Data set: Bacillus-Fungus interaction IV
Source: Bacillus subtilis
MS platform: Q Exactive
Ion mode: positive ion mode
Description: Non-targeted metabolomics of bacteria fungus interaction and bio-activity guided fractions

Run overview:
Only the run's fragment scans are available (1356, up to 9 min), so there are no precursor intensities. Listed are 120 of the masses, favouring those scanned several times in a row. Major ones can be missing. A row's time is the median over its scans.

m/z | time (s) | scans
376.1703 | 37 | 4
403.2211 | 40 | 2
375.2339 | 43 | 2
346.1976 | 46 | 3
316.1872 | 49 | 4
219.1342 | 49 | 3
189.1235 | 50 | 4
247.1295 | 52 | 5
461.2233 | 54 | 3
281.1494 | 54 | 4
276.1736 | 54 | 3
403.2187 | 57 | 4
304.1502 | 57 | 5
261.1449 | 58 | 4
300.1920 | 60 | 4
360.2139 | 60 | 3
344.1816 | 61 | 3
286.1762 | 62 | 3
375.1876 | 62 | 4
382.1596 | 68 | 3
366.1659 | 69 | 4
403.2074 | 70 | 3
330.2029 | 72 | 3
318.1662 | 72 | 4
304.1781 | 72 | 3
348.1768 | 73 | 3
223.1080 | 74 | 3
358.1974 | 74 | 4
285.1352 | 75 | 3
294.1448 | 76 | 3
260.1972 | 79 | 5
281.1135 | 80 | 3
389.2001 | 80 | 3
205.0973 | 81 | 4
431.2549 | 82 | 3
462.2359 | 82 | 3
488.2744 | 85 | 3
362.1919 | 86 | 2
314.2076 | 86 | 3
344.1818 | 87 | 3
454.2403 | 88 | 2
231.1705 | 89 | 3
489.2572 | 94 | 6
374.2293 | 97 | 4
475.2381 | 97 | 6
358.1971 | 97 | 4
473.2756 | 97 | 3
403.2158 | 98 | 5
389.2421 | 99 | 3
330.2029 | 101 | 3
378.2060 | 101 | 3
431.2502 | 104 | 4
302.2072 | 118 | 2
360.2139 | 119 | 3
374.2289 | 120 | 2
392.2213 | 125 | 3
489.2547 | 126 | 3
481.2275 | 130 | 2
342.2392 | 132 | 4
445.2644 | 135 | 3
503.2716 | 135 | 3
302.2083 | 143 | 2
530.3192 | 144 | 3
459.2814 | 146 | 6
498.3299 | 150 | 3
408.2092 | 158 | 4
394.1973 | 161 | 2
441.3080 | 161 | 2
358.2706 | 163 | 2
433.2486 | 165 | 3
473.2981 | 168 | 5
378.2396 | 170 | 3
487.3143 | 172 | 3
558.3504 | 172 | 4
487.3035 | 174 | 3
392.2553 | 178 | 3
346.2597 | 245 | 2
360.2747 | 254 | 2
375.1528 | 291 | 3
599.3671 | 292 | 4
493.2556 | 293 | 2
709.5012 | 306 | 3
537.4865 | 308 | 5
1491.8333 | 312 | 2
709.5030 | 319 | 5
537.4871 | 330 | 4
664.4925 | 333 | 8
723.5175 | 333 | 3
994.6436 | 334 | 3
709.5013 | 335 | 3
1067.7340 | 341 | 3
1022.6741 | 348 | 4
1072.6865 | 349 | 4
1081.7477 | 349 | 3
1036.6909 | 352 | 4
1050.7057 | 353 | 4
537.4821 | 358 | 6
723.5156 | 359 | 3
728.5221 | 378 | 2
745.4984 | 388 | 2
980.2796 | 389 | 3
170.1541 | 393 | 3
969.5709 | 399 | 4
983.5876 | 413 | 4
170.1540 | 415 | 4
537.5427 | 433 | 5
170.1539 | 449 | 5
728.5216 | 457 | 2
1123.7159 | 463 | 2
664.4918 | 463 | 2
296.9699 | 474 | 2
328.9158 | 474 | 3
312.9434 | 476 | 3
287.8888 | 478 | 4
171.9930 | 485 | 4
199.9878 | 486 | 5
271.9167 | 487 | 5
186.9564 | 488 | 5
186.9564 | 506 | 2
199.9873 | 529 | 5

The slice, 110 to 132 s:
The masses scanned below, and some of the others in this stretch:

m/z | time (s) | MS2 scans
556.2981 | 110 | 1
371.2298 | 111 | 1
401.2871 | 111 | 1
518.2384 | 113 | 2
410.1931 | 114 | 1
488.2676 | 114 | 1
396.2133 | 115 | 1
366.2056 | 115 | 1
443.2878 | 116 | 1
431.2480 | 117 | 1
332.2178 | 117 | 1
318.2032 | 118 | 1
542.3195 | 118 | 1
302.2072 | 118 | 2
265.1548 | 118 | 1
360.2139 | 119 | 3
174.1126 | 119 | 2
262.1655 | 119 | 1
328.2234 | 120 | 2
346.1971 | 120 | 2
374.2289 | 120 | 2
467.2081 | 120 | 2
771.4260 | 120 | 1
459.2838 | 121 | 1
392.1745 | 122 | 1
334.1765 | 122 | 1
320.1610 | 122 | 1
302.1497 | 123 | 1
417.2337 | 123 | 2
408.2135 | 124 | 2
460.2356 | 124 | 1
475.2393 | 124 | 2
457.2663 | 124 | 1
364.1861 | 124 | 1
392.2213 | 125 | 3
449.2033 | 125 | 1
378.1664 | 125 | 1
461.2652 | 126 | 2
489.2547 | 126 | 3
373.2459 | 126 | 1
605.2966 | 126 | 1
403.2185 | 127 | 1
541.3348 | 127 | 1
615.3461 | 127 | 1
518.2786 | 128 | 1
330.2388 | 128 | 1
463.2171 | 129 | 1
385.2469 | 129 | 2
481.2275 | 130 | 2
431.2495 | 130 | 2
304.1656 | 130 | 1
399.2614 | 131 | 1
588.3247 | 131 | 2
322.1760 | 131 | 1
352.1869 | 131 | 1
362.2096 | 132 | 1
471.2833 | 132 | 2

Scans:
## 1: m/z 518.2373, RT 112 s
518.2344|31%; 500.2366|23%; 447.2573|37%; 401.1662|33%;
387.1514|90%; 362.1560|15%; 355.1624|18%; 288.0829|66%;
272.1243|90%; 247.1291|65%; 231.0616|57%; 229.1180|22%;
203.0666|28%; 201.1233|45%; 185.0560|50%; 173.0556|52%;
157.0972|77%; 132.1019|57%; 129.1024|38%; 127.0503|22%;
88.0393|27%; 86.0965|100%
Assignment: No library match. No confident formula. Fragments with one fitting formula: 173.0556 C6H9N2O4+, 127.0503 C5H7N2O2+, 88.0393 C3H6NO2+, 86.0965 C5H12N+. Often a marker: 86.0965 (leucine or isoleucine immonium); isomers are possible.

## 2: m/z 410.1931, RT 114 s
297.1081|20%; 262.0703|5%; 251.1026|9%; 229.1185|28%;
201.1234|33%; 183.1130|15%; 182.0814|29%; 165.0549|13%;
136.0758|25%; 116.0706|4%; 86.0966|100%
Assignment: [M+H]+ of C19H27N3O7; a weak lead is Ile-Asp-Tyr, CCC(C)C(N)C(=O)NC(CC(=O)O)C(=O)NC(Cc1ccc(O)cc1)C(=O)O or something close to it. (p = 0.52).
Chance of each structure for C19H27N3O7 [M+H]+: Ile-Asp-Tyr, CCC(C)C(N)C(=O)NC(CC(=O)O)C(=O)NC(Cc1ccc(O)cc1)C(=O)O, p=0.37 | Leu-Asp-Tyr, CC(C)CC(N)C(=O)NC(CC(=O)O)C(=O)NC(Cc1ccc(O)cc1)C(=O)O, p=0.08 | none of these, p=0.55
Assigned peaks: 297.1081 C13H17N2O6+ | 262.0703 C13H12NO5+ | 251.1026 C12H15N2O4+ | 229.1185 C10H17N2O4+ | 201.1234 C9H17N2O3+ | 183.1130 C9H15N2O2+ | 182.0814 C9H12NO3+ | 165.0549 C9H9O3+ | 136.0758 C8H10NO+ | 116.0706 C5H10NO2+ | 86.0966 C5H12N+

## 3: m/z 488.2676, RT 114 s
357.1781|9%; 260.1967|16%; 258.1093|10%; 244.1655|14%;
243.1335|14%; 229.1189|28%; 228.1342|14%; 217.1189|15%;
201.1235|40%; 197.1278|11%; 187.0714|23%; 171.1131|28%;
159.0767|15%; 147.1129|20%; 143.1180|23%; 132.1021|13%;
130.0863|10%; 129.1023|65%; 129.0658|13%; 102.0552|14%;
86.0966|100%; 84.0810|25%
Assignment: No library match. No confident formula. Fragments with one fitting formula: 147.1129 C6H15N2O2+, 129.0658 C5H9N2O2+, 102.0552 C4H8NO2+, 86.0966 C5H12N+, 84.0810 C5H10N+. Often a marker: 86.0966 (leucine or isoleucine immonium), 84.0810 (lysine or pipecolate immonium); isomers are possible.

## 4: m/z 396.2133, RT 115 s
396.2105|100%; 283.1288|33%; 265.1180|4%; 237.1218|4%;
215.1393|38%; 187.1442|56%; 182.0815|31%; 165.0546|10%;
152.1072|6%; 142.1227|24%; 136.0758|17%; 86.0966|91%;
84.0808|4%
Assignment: Likely formula C19H29N3O6 ([M+H]+, ion C19H30N3O6+). (p = 0.94). Class: Polypeptides.
Chance of each structure for C19H29N3O6 [M+H]+: Thr-Leu-Tyr, CC(C)CC(NC(=O)C(N)C(C)O)C(=O)NC(Cc1ccc(O)cc1)C(=O)O, p=0.27 | Thr-Ile-Tyr, CCC(C)C(NC(=O)C(N)C(C)O)C(=O)NC(Cc1ccc(O)cc1)C(=O)O, p=0.11 | none of these, p=0.62
Assigned peaks: 396.2105 C19H30N3O6+ precursor | 283.1288 C13H19N2O5+ | 265.1180 C13H17N2O4+ | 215.1393 C10H19N2O3+ | 187.1442 C9H19N2O2+ | 182.0815 C9H12NO3+ | 165.0546 C9H9O3+ | 152.1072 C9H14NO+ | 142.1227 C8H16NO+ | 136.0758 C8H10NO+ | 86.0966 C5H12N+ | 84.0808 C5H10N+

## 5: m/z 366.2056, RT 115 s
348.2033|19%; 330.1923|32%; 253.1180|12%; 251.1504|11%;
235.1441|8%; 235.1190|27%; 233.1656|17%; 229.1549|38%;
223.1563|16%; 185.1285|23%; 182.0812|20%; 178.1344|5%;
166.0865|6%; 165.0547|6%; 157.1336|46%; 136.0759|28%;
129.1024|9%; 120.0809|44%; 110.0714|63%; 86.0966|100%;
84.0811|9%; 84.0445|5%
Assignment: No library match. No confident formula. Fragments with one fitting formula: 120.0809 C8H10N+, 86.0966 C5H12N+, 84.0811 C5H10N+, 84.0445 C4H6NO+. Often a marker: 120.0809 (phenylalanine immonium), 86.0966 (leucine or isoleucine immonium); isomers are possible.

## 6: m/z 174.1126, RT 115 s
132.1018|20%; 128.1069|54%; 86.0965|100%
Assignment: [M+H]+ of C8H15NO3; a weak lead is N-acetyl-l-leucine, CC(=O)NC(CC(C)C)C(=O)O or something close to it. (p = 0.63). Class: Carboxylic acids and derivatives.
Assigned peaks: 132.1018 C6H14NO2+ | 128.1069 C7H14NO+ | 86.0965 C5H12N+

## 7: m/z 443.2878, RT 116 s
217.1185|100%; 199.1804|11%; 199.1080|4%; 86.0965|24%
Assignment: Likely formula C21H38N4O6 ([M+H]+, ion C21H39N4O6+). (p = 0.81). Class: Polypeptides.
Assigned peaks: 217.1185 C9H17N2O4+ | 199.1804 C11H23N2O+ | 199.1080 C9H15N2O3+ | 86.0965 C5H12N+

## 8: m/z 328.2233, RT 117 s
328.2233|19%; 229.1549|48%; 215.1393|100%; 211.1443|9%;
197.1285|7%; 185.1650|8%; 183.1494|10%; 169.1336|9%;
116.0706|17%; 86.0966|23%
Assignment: Likely formula C16H29N3O4 ([M+H]+, ion C16H30N3O4+). (p = 0.98).
Chance of each structure for C16H29N3O4 [M+H]+: CCC(C)C(NC(=O)C1CCCN1C(=O)C(N)C(C)C)C(=O)O, p=0.24 | Diprotin B, CC(C)CC(NC(=O)C1CCCN1C(=O)C(N)C(C)C)C(=O)O, p=0.17 | Ile-Pro-Val, CCC(C)C(N)C(=O)N1CCCC1C(=O)NC(C(=O)O)C(C)C, p=0.07 | none of these, p=0.52
Assigned peaks: 328.2233 C16H30N3O4+ precursor | 229.1549 C11H21N2O3+ | 215.1393 C10H19N2O3+ | 211.1443 C11H19N2O2+ | 197.1285 C10H17N2O2+ | 185.1650 C10H21N2O+ | 183.1494 C10H19N2O+ | 169.1336 C9H17N2O+ | 116.0706 C5H10NO2+ | 86.0966 C5H12N+

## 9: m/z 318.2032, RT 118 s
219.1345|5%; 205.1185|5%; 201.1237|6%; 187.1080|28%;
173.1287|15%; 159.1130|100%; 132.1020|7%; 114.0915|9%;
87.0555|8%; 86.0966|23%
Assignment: Likely formula C14H27N3O5 ([M+H]+, ion C14H28N3O5+). (p = 0.97). Class: Carboxylic acids and derivatives.
Chance of each structure for C14H27N3O5 [M+H]+: Ser-Val-Leu, CC(C)CC(NC(=O)C(NC(=O)C(N)CO)C(C)C)C(=O)O, p=0.25 | Ser-Val-Ile, CCC(C)C(NC(=O)C(NC(=O)C(N)CO)C(C)C)C(=O)O, p=0.12 | none of these, p=0.63
Assigned peaks: 219.1345 C9H19N2O4+ | 205.1185 C8H17N2O4+ | 201.1237 C9H17N2O3+ | 187.1080 C8H15N2O3+ | 173.1287 C8H17N2O2+ | 159.1130 C7H15N2O2+ | 132.1020 C6H14NO2+ | 114.0915 C6H12NO+ | 87.0555 C3H7N2O+ | 86.0966 C5H12N+

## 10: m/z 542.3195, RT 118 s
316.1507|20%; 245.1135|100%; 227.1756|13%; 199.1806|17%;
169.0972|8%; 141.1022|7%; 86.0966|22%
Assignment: Best ion formula, uncertain: C25H44N5O8+. (p = 0.68).
Assigned peaks: 316.1507 C13H22N3O6+ | 245.1135 C10H17N2O5+ | 227.1756 C12H23N2O2+ | 199.1806 C11H23N2O+ | 169.0972 C8H13N2O2+ | 141.1022 C7H13N2O+ | 86.0966 C5H12N+

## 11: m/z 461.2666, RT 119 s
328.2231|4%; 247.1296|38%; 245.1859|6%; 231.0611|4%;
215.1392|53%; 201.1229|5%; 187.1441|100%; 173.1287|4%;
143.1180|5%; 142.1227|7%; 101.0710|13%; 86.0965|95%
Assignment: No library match. Candidate ion formulas, none certain: C25H37N2O6+ 0.09. Fragments with one fitting formula: 101.0710 C4H9N2O+, 86.0965 C5H12N+. Often a marker: 86.0965 (leucine or isoleucine immonium); isomers are possible.

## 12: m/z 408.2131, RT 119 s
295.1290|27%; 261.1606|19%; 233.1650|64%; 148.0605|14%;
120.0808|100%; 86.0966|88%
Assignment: Likely formula C20H29N3O6 ([M+H]+, ion C20H30N3O6+). (p = 1.00). Class: Polypeptides.
Chance of each structure for C20H29N3O6 [M+H]+: Leu-Phe-Glu, CC(C)CC(N)C(=O)NC(Cc1ccccc1)C(=O)NC(CCC(=O)O)C(=O)O, p=0.28 | Ile-Phe-Glu, CCC(C)C(N)C(=O)NC(Cc1ccccc1)C(=O)NC(CCC(=O)O)C(=O)O, p=0.17 | none of these, p=0.55
Assigned peaks: 295.1290 C14H19N2O5+ | 261.1606 C15H21N2O2+ | 233.1650 C14H21N2O+ | 148.0605 C5H10NO4+ | 120.0808 C8H10N+ | 86.0966 C5H12N+

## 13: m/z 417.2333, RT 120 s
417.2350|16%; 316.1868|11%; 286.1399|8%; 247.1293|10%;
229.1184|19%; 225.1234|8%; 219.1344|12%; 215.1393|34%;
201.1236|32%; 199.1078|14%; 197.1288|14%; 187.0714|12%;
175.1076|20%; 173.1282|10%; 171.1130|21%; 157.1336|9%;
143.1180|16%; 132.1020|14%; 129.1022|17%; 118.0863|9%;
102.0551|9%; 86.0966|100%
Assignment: Likely formula C18H32N4O7 ([M+H]+, ion C18H33N4O7+). (p = 0.76).
Assigned peaks: 417.2350 C18H33N4O7+ precursor | 316.1868 C14H26N3O5+ | 286.1399 C12H20N3O5+ | 247.1293 C10H19N2O5+ | 229.1184 C10H17N2O4+ | 225.1234 C11H17N2O3+ | 219.1344 C9H19N2O4+ | 215.1393 C10H19N2O3+ | 201.1236 C9H17N2O3+ | 199.1078 C9H15N2O3+ | 197.1288 C10H17N2O2+ | 187.0714 C7H11N2O4+ | 175.1076 C7H15N2O3+ | 173.1282 C8H17N2O2+ | 171.1130 C8H15N2O2+ | 157.1336 C8H17N2O+ | 143.1180 C7H15N2O+ | 132.1020 C6H14NO2+ | 129.1022 C6H13N2O+ | 118.0863 C5H12NO2+ | 102.0551 C4H8NO2+ | 86.0966 C5H12N+

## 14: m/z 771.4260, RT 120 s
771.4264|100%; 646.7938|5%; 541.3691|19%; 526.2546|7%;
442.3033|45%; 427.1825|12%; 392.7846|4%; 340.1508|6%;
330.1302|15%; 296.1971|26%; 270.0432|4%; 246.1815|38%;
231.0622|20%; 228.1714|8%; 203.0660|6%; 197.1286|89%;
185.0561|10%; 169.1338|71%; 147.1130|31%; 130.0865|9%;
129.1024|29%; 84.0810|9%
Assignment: Likely formula C34H58N8O12 ([M+H]+, ion C34H59N8O12+). (p = 0.80).
Assigned peaks: 771.4264 C34H59N8O12+ precursor | 296.1971 C15H26N3O3+ | 246.1815 C11H24N3O3+ | 228.1714 C11H22N3O2+ | 203.0660 C7H11N2O5+ | 197.1286 C10H17N2O2+ | 169.1338 C9H17N2O+ | 147.1130 C6H15N2O2+ | 130.0865 C6H12NO2+ | 129.1024 C6H13N2O+ | 84.0810 C5H10N+

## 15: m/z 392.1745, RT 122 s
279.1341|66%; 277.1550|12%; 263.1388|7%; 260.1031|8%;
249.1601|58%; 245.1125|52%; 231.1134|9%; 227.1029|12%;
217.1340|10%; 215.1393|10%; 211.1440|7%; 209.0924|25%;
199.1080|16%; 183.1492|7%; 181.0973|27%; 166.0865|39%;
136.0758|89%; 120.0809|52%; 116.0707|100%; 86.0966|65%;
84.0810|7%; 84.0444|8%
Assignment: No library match. No confident formula. Fragments with one fitting formula: 120.0809 C8H10N+, 116.0707 C5H10NO2+, 86.0966 C5H12N+, 84.0810 C5H10N+, 84.0444 C4H6NO+. Often a marker: 120.0809 (phenylalanine immonium), 86.0966 (leucine or isoleucine immonium); isomers are possible.

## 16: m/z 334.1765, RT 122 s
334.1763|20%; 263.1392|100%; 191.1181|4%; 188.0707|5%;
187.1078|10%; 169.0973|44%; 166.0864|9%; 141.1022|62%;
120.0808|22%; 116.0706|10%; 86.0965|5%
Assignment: Likely Ala-Pro-Phe, CC(N)C(=O)N1CCCC1C(=O)NC(Cc1ccccc1)C(=O)O or a close isomer (C17H23N3O4, [M+H]+). (p = 0.74).
Assigned peaks: 334.1763 C17H24N3O4+ precursor | 263.1392 C14H19N2O3+ | 191.1181 C11H15N2O+ | 188.0707 C11H10NO2+ | 187.1078 C8H15N2O3+ | 169.0973 C8H13N2O2+ | 166.0864 C9H12NO2+ | 141.1022 C7H13N2O+ | 120.0808 C8H10N+ | 116.0706 C5H10NO2+ | 86.0965 C5H12N+

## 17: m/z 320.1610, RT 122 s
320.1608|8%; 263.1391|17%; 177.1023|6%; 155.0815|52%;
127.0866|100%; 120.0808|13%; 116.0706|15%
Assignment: Likely Gly-Pro-Phe, NCC(=O)N1CCCC1C(=O)NC(Cc1ccccc1)C(=O)O or a close isomer (C16H21N3O4, [M+H]+). (p = 0.74). Class: Polypeptides.
Assigned peaks: 320.1608 C16H22N3O4+ precursor | 263.1391 C14H19N2O3+ | 177.1023 C10H13N2O+ | 155.0815 C7H11N2O2+ | 127.0866 C6H11N2O+ | 120.0808 C8H10N+ | 116.0706 C5H10NO2+

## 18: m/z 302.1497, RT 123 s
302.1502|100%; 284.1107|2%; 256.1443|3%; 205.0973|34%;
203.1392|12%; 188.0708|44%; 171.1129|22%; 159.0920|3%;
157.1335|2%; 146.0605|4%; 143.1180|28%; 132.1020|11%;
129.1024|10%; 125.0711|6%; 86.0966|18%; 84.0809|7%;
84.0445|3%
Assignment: Likely prolyltryptophan, O=C(O)C(Cc1c[nH]c2ccccc12)NC(=O)C1CCCN1 or a close isomer (C16H19N3O3, [M+H]+). (p = 0.73). Class: Carboxylic acids and derivatives.
Assigned peaks: 302.1502 C16H20N3O3+ precursor | 256.1443 C15H18N3O+ | 205.0973 C11H13N2O2+ | 188.0708 C11H10NO2+ | 171.1129 C8H15N2O2+ | 159.0920 C10H11N2+ | 146.0605 C9H8NO+ | 143.1180 C7H15N2O+ | 132.1020 C6H14NO2+ | 129.1024 C6H13N2O+ | 125.0711 C6H9N2O+ | 86.0966 C5H12N+ | 84.0809 C5H10N+ | 84.0445 C4H6NO+

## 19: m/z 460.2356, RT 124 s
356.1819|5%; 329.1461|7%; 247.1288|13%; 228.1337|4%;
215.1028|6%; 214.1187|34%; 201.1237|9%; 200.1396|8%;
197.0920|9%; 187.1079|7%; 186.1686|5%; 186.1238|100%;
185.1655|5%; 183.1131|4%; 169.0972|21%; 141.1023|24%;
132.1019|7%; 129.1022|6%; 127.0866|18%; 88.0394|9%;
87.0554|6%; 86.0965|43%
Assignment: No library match. No confident formula. Fragments with one fitting formula: 88.0394 C3H6NO2+, 87.0554 C3H7N2O+, 86.0965 C5H12N+. Often a marker: 86.0965 (leucine or isoleucine immonium); isomers are possible.

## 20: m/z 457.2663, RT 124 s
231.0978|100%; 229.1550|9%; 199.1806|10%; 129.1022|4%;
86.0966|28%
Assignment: The ion is C21H37N4O7+. This scan alone may not settle the call. (p = 0.91).
Assigned peaks: 231.0978 C9H15N2O5+ | 229.1550 C11H21N2O3+ | 199.1806 C11H23N2O+ | 129.1022 C6H13N2O+ | 86.0966 C5H12N+

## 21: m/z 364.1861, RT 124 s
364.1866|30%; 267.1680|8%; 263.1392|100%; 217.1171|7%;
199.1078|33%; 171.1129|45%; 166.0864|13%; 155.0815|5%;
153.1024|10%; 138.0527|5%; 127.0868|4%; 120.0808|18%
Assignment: Likely Thr-Pro-Phe, CC(O)C(N)C(=O)N1CCCC1C(=O)NC(Cc1ccccc1)C(=O)O or a close isomer (C18H25N3O5, [M+H]+). (p = 0.76). Class: Polypeptides.
Assigned peaks: 364.1866 C18H26N3O5+ precursor | 263.1392 C14H19N2O3+ | 217.1171 C9H17N2O4+ | 199.1078 C9H15N2O3+ | 171.1129 C8H15N2O2+ | 166.0864 C9H12NO2+ | 155.0815 C7H11N2O2+ | 153.1024 C8H13N2O+ | 127.0868 C6H11N2O+ | 120.0808 C8H10N+

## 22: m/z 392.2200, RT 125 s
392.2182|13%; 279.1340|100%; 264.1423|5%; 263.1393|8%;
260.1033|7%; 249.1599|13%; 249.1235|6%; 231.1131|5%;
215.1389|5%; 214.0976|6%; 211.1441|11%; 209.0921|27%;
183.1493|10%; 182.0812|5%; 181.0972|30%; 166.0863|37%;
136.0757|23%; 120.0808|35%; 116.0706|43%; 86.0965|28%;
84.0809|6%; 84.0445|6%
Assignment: [M+H]+ of C20H29N3O5; a weak lead is Ile-Pro-Tyr, CCC(C)C(N)C(=O)N1CCCC1C(=O)NC(Cc1ccc(O)cc1)C(=O)O or something close to it. (p = 0.51).
Assigned peaks: 392.2182 C20H30N3O5+ precursor | 279.1340 C14H19N2O4+ | 263.1393 C14H19N2O3+ | 260.1033 C13H14N3O3+ | 249.1599 C14H21N2O2+ | 249.1235 C13H17N2O3+ | 231.1131 C13H15N2O2+ | 215.1389 C10H19N2O3+ | 214.0976 C12H12N3O+ | 211.1441 C11H19N2O2+ | 209.0921 C10H13N2O3+ | 183.1493 C10H19N2O+ | 182.0812 C9H12NO3+ | 181.0972 C9H13N2O2+ | 166.0863 C9H12NO2+ | 136.0757 C8H10NO+ | 120.0808 C8H10N+ | 116.0706 C5H10NO2+ | 86.0965 C5H12N+ | 84.0809 C5H10N+ | 84.0445 C4H6NO+

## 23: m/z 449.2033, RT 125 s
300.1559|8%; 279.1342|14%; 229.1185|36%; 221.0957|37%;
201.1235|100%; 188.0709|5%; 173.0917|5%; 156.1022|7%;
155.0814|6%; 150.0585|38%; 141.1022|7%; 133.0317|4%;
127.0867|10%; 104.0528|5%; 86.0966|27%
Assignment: Best ion formula, uncertain: C21H29N4O7+. This ion alone may not settle the call. (p = 0.79).
Assigned peaks: 300.1559 C13H22N3O5+ | 279.1342 C14H19N2O4+ | 229.1185 C10H17N2O4+ | 221.0957 C16H13O+ | 201.1235 C9H17N2O3+ | 188.0709 C11H10NO2+ | 173.0917 C7H13N2O3+ | 156.1022 C8H14NO2+ | 155.0814 C7H11N2O2+ | 141.1022 C7H13N2O+ | 127.0867 C6H11N2O+ | 86.0966 C5H12N+

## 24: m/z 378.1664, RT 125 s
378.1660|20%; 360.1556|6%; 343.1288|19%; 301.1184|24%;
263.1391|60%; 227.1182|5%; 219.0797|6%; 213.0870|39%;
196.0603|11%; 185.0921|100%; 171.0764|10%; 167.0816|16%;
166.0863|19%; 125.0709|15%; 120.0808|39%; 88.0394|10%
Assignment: [M+H]+ of C18H23N3O6; a weak lead is Asp-Pro-Phe, NC(CC(=O)O)C(=O)N1CCCC1C(=O)NC(Cc1ccccc1)C(=O)O or something close to it. (p = 0.54). Class: Polypeptides.
Assigned peaks: 378.1660 C18H24N3O6+ precursor | 360.1556 C18H22N3O5+ | 343.1288 C18H19N2O5+ | 301.1184 C16H17N2O4+ | 263.1391 C14H19N2O3+ | 227.1182 C14H15N2O+ | 219.0797 C16H11O+ | 213.0870 C9H13N2O4+ | 196.0603 C9H10NO4+ | 185.0921 C8H13N2O3+ | 171.0764 C7H11N2O3+ | 167.0816 C8H11N2O2+ | 166.0863 C9H12NO2+ | 125.0709 C6H9N2O+ | 120.0808 C8H10N+ | 88.0394 C3H6NO2+

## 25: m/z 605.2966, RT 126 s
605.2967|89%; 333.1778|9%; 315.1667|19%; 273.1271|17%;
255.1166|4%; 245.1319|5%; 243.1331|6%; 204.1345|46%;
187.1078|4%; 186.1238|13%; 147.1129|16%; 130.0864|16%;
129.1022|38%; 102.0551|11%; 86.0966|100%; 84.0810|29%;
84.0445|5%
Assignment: Likely formula C25H44N6O9S ([M+H]+, ion C25H45N6O9S+). (p = 0.81). Class: Polypeptides.
Assigned peaks: 605.2967 C25H45N6O9S+ precursor | 333.1778 C13H25N4O6+ | 243.1331 C11H19N2O4+ | 204.1345 C8H18N3O3+ | 187.1078 C8H15N2O3+ | 186.1238 C8H16N3O2+ | 147.1129 C6H15N2O2+ | 130.0864 C6H12NO2+ | 129.1022 C6H13N2O+ | 102.0551 C4H8NO2+ | 86.0966 C5H12N+ | 84.0810 C5H10N+ | 84.0445 C4H6NO+

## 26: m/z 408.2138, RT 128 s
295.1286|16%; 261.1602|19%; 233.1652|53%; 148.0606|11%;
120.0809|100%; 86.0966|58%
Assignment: Likely formula C20H29N3O6 ([M+H]+, ion C20H30N3O6+). (p = 1.00). Class: Polypeptides.
Chance of each structure for C20H29N3O6 [M+H]+: Leu-Phe-Glu, CC(C)CC(N)C(=O)NC(Cc1ccccc1)C(=O)NC(CCC(=O)O)C(=O)O, p=0.28 | Ile-Phe-Glu, CCC(C)C(N)C(=O)NC(Cc1ccccc1)C(=O)NC(CCC(=O)O)C(=O)O, p=0.17 | none of these, p=0.55
Assigned peaks: 295.1286 C14H19N2O5+ | 261.1602 C15H21N2O2+ | 233.1652 C14H21N2O+ | 148.0606 C5H10NO4+ | 120.0809 C8H10N+ | 86.0966 C5H12N+

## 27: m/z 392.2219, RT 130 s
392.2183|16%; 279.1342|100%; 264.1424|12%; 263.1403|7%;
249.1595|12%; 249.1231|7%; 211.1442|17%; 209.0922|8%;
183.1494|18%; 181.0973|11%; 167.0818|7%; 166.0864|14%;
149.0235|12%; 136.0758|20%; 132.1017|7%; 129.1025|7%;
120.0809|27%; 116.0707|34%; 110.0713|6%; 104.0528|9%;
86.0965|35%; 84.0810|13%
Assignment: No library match. Candidate ion formulas, none certain: C17H34N3O5S+ 0.09. Fragments with one fitting formula: 120.0809 C8H10N+, 116.0707 C5H10NO2+, 86.0965 C5H12N+, 84.0810 C5H10N+. Often a marker: 120.0809 (phenylalanine immonium), 86.0965 (leucine or isoleucine immonium); isomers are possible.

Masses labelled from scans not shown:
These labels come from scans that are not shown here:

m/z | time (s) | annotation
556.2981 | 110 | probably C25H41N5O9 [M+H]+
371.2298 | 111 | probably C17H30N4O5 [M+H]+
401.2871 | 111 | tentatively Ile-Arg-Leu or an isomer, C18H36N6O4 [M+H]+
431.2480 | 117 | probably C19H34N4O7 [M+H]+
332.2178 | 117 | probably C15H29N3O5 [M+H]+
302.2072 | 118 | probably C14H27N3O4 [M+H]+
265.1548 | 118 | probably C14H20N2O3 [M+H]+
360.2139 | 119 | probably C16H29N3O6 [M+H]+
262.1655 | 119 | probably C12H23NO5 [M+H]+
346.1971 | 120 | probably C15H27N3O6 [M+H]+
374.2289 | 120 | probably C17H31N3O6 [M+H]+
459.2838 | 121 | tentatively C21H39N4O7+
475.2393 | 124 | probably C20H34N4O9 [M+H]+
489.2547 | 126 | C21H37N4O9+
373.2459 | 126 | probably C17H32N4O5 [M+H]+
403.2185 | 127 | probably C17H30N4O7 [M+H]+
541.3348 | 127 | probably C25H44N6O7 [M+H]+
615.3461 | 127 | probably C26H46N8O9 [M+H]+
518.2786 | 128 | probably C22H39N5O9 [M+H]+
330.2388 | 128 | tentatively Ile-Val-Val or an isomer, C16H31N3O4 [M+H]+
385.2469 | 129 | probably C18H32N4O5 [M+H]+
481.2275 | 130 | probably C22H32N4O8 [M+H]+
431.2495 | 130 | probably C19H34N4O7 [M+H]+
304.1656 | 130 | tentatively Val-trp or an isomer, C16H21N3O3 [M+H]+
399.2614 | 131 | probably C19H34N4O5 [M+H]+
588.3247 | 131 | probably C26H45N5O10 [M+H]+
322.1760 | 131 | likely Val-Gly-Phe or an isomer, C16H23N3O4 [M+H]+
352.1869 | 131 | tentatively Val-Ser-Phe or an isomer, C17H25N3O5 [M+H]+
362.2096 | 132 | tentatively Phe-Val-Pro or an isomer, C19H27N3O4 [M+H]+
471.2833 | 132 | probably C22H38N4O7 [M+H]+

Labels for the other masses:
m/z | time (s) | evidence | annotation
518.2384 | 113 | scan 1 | no label
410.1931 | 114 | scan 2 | tentatively Ile-Asp-Tyr or an isomer, C19H27N3O7 [M+H]+
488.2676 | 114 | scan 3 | no label
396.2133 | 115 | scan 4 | probably C19H29N3O6 [M+H]+
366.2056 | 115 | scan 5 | no label
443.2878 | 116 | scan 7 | probably C21H38N4O6 [M+H]+
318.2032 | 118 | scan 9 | probably C14H27N3O5 [M+H]+
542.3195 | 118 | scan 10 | tentatively C25H44N5O8+
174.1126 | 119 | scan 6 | tentatively N-acetyl-l-leucine or an isomer, C8H15NO3 [M+H]+
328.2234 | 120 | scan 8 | probably C16H29N3O4 [M+H]+
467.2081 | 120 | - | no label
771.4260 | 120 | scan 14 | probably C34H58N8O12 [M+H]+
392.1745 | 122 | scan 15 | no label
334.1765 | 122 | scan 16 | likely Ala-Pro-Phe or an isomer, C17H23N3O4 [M+H]+
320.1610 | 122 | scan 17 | likely Gly-Pro-Phe or an isomer, C16H21N3O4 [M+H]+
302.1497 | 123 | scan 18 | likely prolyltryptophan or an isomer, C16H19N3O3 [M+H]+
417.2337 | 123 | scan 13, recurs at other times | probably C18H32N4O7 [M+H]+ (perhaps background, or a peak's tail)
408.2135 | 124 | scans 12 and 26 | probably C20H29N3O6 [M+H]+
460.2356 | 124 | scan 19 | no label
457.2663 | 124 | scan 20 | probably C21H37N4O7+
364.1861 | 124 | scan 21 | likely Thr-Pro-Phe or an isomer, C18H25N3O5 [M+H]+
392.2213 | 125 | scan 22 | tentatively Ile-Pro-Tyr or an isomer, C20H29N3O5 [M+H]+
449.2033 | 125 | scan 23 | tentatively C21H29N4O7+
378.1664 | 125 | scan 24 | tentatively Asp-Pro-Phe or an isomer, C18H23N3O6 [M+H]+
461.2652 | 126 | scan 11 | no label
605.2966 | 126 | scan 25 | probably C25H44N6O9S [M+H]+
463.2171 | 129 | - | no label